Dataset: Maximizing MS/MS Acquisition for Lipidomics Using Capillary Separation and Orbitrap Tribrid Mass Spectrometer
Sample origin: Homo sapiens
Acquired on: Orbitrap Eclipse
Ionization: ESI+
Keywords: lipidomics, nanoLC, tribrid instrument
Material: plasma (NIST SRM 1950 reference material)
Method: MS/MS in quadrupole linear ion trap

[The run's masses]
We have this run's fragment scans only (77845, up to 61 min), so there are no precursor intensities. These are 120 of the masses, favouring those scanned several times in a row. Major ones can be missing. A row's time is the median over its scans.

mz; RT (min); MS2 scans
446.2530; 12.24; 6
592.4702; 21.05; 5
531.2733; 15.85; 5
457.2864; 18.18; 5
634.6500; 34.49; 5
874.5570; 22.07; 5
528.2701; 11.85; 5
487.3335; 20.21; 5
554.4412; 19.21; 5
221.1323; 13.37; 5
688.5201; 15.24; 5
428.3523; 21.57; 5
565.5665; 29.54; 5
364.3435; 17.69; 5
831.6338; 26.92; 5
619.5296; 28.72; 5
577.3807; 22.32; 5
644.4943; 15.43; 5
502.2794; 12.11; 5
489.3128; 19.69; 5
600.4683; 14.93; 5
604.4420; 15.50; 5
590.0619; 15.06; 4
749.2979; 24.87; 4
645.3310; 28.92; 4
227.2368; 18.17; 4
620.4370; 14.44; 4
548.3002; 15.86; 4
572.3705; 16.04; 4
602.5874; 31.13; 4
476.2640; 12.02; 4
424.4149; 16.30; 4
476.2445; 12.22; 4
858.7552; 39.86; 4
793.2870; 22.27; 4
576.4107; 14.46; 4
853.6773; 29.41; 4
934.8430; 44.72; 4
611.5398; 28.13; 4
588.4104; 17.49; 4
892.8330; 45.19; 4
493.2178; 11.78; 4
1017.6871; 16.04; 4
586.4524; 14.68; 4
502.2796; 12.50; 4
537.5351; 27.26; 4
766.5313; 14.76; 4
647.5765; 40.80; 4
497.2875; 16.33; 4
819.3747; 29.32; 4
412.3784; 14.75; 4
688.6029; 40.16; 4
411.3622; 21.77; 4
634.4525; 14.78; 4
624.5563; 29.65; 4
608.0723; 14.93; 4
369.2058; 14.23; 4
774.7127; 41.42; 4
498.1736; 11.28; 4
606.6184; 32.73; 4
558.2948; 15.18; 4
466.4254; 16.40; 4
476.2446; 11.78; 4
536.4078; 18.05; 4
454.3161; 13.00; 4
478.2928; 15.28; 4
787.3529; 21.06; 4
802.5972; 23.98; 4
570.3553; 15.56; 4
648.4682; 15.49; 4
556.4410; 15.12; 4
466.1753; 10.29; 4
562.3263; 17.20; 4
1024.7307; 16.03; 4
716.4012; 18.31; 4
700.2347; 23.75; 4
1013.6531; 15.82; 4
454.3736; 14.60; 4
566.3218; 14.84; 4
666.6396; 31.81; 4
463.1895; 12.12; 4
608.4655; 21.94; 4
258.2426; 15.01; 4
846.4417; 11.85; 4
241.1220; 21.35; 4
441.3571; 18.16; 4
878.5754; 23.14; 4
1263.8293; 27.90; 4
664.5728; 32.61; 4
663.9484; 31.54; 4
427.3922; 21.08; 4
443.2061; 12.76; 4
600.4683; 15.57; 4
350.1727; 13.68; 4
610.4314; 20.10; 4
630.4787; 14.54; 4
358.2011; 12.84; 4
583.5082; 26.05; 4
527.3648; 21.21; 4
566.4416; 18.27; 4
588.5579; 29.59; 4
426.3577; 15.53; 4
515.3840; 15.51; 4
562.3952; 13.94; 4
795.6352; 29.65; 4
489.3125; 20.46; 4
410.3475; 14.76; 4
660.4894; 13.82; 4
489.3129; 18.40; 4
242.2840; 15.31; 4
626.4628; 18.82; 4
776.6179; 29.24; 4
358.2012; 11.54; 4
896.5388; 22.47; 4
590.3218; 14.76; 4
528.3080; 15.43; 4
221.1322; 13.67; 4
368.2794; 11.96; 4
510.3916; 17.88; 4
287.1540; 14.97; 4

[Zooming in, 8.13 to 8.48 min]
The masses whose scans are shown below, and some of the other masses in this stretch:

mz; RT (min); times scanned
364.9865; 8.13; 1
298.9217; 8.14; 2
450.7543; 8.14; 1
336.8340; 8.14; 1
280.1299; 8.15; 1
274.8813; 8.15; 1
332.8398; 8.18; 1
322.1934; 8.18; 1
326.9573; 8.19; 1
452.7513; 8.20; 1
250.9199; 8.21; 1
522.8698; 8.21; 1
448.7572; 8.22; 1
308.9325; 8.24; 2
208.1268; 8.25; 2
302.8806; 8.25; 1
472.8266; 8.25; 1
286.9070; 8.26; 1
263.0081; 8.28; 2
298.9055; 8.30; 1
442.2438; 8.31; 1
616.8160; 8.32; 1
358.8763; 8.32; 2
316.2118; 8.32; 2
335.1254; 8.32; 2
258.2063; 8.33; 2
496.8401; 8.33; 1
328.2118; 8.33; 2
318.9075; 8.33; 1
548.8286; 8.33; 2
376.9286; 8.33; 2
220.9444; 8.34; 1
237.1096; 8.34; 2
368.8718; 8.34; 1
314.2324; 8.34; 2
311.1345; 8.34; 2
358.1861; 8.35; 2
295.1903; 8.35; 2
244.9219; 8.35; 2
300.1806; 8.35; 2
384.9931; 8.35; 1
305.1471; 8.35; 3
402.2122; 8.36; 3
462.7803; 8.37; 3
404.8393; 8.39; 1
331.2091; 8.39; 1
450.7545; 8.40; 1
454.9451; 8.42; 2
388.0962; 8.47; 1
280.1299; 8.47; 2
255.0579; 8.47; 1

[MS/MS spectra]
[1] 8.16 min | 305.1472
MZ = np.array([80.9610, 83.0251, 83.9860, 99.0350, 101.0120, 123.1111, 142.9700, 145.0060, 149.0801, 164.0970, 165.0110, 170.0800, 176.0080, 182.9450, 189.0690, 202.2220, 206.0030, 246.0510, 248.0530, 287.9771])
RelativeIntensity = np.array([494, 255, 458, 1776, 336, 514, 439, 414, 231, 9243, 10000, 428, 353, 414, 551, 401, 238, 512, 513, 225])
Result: Ion formula C14H22N2NaO4+; adduct and structure open. A better scan would help confirm this. Much of the strong signal is not assigned to this ion.

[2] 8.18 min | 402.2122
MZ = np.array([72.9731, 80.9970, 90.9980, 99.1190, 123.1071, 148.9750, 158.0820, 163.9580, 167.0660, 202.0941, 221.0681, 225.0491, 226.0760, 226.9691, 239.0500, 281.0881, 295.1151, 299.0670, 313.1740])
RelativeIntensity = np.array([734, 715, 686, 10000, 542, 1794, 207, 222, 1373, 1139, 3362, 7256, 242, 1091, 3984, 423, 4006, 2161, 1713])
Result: Tentative composition C19H32NO8+. A better scan would help confirm this. Much of the strong signal is not assigned to this ion.

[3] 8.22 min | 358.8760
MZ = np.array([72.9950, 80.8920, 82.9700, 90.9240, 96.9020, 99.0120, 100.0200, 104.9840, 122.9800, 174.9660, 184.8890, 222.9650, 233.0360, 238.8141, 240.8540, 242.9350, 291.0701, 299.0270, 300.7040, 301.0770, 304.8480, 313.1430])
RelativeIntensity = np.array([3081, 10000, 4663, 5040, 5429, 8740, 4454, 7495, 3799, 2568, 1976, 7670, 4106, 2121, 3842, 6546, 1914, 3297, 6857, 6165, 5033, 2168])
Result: Likely inorganic or metal-containing ion.

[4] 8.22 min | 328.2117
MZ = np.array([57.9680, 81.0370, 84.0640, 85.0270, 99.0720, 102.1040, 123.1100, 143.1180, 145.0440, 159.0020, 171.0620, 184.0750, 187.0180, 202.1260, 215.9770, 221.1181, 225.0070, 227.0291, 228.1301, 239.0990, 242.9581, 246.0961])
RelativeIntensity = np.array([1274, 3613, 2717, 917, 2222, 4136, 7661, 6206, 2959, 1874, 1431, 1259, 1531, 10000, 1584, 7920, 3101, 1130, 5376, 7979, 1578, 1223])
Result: Tentative composition C17H30NO5+. A better scan would help confirm this. Much of the strong signal is not assigned to this ion.

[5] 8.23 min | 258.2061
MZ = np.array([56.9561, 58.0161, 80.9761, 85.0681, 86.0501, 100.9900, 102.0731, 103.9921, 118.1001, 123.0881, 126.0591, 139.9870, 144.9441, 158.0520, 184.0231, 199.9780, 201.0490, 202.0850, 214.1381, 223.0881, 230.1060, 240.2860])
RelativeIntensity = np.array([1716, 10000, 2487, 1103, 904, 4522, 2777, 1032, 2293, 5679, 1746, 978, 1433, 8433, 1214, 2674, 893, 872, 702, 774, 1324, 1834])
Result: Tentative composition C14H28NO3+. A better scan would help confirm this. Much of the strong signal is not assigned to this ion.

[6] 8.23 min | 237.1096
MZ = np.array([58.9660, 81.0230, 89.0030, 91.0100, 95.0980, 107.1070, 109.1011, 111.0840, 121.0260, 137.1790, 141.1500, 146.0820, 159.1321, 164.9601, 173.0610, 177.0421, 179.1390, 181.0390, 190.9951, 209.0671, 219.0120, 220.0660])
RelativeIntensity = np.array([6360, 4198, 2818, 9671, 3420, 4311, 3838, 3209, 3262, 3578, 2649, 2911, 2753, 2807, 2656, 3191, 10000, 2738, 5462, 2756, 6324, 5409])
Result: Unassigned.

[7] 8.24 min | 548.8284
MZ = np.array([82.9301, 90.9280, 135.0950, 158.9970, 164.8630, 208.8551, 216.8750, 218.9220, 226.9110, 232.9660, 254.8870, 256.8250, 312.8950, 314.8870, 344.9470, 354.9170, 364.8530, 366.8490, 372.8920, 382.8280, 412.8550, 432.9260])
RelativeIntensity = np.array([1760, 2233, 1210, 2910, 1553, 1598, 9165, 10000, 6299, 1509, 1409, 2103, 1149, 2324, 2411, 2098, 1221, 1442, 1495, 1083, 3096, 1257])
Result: Likely inorganic or metal-containing ion.

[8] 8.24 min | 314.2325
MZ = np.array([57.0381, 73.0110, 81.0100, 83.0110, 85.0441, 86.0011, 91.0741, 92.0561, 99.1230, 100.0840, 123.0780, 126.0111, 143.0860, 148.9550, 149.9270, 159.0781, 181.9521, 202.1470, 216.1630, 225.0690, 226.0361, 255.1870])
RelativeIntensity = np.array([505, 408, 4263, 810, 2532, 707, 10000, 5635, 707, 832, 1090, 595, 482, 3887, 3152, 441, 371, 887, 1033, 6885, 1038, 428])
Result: Tentative composition C17H32NO4+. A better scan would help confirm this. Much of the strong signal is not assigned to this ion.

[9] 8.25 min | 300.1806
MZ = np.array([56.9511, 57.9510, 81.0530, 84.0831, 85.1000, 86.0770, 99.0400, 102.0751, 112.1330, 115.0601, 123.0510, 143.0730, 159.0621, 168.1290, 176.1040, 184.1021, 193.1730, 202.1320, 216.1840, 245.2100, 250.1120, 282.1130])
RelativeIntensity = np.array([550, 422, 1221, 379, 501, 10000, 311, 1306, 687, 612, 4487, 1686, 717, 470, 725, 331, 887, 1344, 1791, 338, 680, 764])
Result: Tentative composition C15H26NO5+. Much of the strong signal is not assigned to this ion.

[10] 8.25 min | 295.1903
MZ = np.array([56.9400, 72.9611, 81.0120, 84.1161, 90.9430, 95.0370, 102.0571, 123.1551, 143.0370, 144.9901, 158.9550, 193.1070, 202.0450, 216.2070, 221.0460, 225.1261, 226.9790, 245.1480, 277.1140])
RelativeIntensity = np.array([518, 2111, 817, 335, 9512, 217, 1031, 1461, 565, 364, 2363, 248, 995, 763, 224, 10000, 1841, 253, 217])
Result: Tentative composition C17H27O4+. Much of the strong signal is not assigned to this ion.

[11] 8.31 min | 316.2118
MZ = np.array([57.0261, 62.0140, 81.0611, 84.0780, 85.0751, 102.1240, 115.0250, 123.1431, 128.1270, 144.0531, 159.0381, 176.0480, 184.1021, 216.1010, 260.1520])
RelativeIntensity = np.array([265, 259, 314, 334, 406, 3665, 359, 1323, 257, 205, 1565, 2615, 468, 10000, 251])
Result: Ion formula C16H30NO5+; adduct and structure open. A better scan would help confirm this.

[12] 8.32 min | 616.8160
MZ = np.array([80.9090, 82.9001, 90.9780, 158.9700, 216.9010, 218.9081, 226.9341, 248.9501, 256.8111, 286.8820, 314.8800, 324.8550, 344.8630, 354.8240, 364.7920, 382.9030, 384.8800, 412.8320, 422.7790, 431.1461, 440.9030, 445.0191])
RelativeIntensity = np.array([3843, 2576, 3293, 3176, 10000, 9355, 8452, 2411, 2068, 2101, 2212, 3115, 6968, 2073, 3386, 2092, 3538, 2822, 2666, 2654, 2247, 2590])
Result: Likely inorganic or metal-containing ion.

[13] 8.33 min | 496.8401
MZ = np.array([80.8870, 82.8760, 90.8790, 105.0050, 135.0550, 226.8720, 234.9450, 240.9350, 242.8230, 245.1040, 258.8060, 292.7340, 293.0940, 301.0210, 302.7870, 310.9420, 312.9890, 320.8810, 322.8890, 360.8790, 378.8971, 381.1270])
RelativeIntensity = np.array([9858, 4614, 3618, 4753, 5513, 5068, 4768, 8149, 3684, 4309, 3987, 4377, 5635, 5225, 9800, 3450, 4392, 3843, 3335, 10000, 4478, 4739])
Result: Likely inorganic or metal-containing ion.

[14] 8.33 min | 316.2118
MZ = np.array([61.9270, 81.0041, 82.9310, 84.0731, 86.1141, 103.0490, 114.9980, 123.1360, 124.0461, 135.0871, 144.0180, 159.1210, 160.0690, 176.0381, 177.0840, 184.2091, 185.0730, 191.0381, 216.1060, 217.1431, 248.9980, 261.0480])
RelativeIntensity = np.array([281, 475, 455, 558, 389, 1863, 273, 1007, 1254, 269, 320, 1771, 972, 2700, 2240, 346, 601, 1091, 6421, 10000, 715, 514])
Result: Tentative composition C16H30NO5+. Much of the strong signal is not assigned to this ion.

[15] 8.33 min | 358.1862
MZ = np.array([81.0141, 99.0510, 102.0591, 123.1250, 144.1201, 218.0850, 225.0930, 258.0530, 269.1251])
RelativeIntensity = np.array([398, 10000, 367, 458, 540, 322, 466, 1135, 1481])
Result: Ion formula C17H28NO7+; adduct and structure open. A better scan would help confirm this. Much of the strong signal is not assigned to this ion.

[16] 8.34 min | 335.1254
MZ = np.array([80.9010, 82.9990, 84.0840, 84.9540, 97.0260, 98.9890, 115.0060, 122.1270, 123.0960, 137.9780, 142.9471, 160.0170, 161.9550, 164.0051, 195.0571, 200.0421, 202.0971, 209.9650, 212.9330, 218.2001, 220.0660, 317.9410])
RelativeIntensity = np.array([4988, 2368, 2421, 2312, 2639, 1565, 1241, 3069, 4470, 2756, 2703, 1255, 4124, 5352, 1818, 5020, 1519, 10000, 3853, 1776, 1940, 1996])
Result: Unassigned.

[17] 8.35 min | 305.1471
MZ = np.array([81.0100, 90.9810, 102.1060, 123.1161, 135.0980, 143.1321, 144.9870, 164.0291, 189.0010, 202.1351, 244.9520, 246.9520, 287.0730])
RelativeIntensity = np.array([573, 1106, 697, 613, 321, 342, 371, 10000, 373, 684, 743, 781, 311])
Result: Ion formula C14H22N2NaO4+; adduct and structure open. A better scan would help confirm this. Much of the strong signal is not assigned to this ion.

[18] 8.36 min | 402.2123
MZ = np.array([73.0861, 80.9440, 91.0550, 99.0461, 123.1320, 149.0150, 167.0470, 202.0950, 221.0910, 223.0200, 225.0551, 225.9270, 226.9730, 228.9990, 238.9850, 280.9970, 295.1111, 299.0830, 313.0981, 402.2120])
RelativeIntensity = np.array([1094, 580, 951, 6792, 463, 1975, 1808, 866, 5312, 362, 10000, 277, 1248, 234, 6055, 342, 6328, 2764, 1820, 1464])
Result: Tentative composition C19H32NO8+. A better scan would help confirm this. Much of the strong signal is not assigned to this ion.

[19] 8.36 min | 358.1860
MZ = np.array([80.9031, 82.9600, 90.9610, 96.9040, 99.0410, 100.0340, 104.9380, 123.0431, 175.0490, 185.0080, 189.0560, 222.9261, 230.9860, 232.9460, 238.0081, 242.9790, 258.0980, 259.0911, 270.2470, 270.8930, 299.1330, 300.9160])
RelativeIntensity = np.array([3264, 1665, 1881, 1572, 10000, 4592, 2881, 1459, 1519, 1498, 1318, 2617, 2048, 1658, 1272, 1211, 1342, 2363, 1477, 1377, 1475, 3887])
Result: Fragments: 185.0080 C7H5O6+, 123.0431 C7H7O2+. Tentative composition C17H28NO7+. Much of the strong signal is not assigned to this ion.

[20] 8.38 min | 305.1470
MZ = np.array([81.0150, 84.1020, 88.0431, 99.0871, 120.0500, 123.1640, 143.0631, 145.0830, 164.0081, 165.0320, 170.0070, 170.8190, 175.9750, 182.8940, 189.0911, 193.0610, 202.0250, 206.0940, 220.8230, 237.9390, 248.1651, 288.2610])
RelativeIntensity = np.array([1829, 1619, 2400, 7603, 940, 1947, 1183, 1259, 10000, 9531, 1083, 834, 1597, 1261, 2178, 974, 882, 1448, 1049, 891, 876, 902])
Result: Ion formula C14H22N2NaO4+; adduct and structure open. A better scan would help confirm this.

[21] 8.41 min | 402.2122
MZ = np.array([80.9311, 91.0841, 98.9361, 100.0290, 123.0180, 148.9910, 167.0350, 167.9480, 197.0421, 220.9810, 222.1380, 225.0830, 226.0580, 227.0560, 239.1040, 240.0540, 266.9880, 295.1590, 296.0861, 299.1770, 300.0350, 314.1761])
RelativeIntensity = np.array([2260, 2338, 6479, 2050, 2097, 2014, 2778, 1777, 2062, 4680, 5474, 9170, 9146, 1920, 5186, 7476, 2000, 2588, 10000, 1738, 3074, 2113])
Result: Tentative composition C19H32NO8+. A better scan would help confirm this. Much of the strong signal is not assigned to this ion.

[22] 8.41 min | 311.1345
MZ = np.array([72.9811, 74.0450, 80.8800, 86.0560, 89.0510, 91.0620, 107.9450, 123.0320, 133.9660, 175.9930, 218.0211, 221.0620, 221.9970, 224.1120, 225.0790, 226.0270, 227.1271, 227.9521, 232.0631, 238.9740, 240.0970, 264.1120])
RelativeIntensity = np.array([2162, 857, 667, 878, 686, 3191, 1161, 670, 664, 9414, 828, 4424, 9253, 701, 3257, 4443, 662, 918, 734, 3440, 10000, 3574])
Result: Likely siloxane background ion. A better scan would help confirm this.

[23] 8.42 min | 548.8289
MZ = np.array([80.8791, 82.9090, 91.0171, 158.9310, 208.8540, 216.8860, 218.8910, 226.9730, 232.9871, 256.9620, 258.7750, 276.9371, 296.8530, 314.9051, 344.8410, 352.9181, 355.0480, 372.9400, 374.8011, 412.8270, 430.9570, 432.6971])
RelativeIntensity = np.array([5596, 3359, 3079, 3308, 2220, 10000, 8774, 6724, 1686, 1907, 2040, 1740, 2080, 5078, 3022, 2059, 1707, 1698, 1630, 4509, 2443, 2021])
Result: Likely inorganic or metal-containing ion.

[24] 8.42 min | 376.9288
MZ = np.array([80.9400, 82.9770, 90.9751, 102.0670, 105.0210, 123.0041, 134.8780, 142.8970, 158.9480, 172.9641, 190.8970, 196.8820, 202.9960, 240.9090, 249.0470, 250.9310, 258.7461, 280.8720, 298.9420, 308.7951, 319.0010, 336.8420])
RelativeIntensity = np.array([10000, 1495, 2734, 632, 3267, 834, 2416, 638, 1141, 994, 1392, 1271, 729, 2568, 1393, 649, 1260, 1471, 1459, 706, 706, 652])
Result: Likely inorganic or metal-containing ion.

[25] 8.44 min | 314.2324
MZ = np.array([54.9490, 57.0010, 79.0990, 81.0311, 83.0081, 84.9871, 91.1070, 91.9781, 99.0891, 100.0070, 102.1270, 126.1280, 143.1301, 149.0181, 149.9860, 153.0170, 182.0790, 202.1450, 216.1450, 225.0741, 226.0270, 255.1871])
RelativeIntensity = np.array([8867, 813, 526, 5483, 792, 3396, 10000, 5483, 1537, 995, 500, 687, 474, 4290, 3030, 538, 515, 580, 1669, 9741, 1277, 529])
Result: Tentative composition C17H32NO4+. A better scan would help confirm this. Much of the strong signal is not assigned to this ion.

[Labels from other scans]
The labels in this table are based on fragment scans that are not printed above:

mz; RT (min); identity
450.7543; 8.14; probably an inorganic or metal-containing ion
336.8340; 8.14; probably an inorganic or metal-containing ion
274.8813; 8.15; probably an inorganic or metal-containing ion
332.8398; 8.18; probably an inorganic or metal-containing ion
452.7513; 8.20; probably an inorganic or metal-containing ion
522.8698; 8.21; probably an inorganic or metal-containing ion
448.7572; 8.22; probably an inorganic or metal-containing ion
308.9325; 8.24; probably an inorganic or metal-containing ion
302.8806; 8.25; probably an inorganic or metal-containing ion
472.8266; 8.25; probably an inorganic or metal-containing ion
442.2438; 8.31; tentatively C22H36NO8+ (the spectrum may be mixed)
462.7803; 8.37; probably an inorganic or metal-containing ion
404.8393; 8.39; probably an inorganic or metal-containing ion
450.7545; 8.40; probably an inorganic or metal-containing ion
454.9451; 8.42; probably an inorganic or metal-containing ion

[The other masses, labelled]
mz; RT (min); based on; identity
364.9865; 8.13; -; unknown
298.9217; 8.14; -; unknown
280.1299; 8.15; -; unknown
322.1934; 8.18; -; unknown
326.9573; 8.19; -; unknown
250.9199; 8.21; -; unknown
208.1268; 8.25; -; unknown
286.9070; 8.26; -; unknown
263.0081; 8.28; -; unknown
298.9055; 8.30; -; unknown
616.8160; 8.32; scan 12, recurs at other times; probably an inorganic or metal-containing ion (perhaps background, or a peak's tail)
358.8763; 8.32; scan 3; probably an inorganic or metal-containing ion
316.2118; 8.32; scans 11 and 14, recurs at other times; probably C16H30NO5+ (perhaps background, or a peak's tail)
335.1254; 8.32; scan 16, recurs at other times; unknown (perhaps background, or a peak's tail)
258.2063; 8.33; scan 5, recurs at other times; tentatively C14H28NO3+ (the spectrum may be mixed) (perhaps background, or a peak's tail)
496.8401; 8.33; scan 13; probably an inorganic or metal-containing ion
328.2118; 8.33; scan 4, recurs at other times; tentatively C17H30NO5+ (the spectrum may be mixed) (perhaps background, or a peak's tail)
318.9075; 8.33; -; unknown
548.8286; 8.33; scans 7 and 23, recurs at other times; probably an inorganic or metal-containing ion (perhaps background, or a peak's tail)
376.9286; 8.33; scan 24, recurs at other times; probably an inorganic or metal-containing ion (perhaps background, or a peak's tail)
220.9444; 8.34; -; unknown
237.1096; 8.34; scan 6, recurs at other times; unknown (perhaps background, or a peak's tail)
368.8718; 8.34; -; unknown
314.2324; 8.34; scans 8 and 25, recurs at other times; tentatively C17H32NO4+ (the spectrum may be mixed) (perhaps background, or a peak's tail)
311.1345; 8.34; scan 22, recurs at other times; probably a siloxane background ion (perhaps background, or a peak's tail)
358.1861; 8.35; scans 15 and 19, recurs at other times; probably C17H28NO7+ (the spectrum may be mixed) (perhaps background, or a peak's tail)
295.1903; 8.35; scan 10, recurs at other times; tentatively C17H27O4+ (the spectrum may be mixed) (perhaps background, or a peak's tail)
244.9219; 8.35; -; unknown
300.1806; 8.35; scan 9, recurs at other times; tentatively C15H26NO5+ (the spectrum may be mixed) (perhaps background, or a peak's tail)
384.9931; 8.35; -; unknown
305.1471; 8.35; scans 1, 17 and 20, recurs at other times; probably C14H22N2NaO4+ (the spectrum may be mixed) (perhaps background, or a peak's tail)
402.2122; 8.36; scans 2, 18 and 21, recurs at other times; tentatively C19H32NO8+ (the spectrum may be mixed) (perhaps background, or a peak's tail)
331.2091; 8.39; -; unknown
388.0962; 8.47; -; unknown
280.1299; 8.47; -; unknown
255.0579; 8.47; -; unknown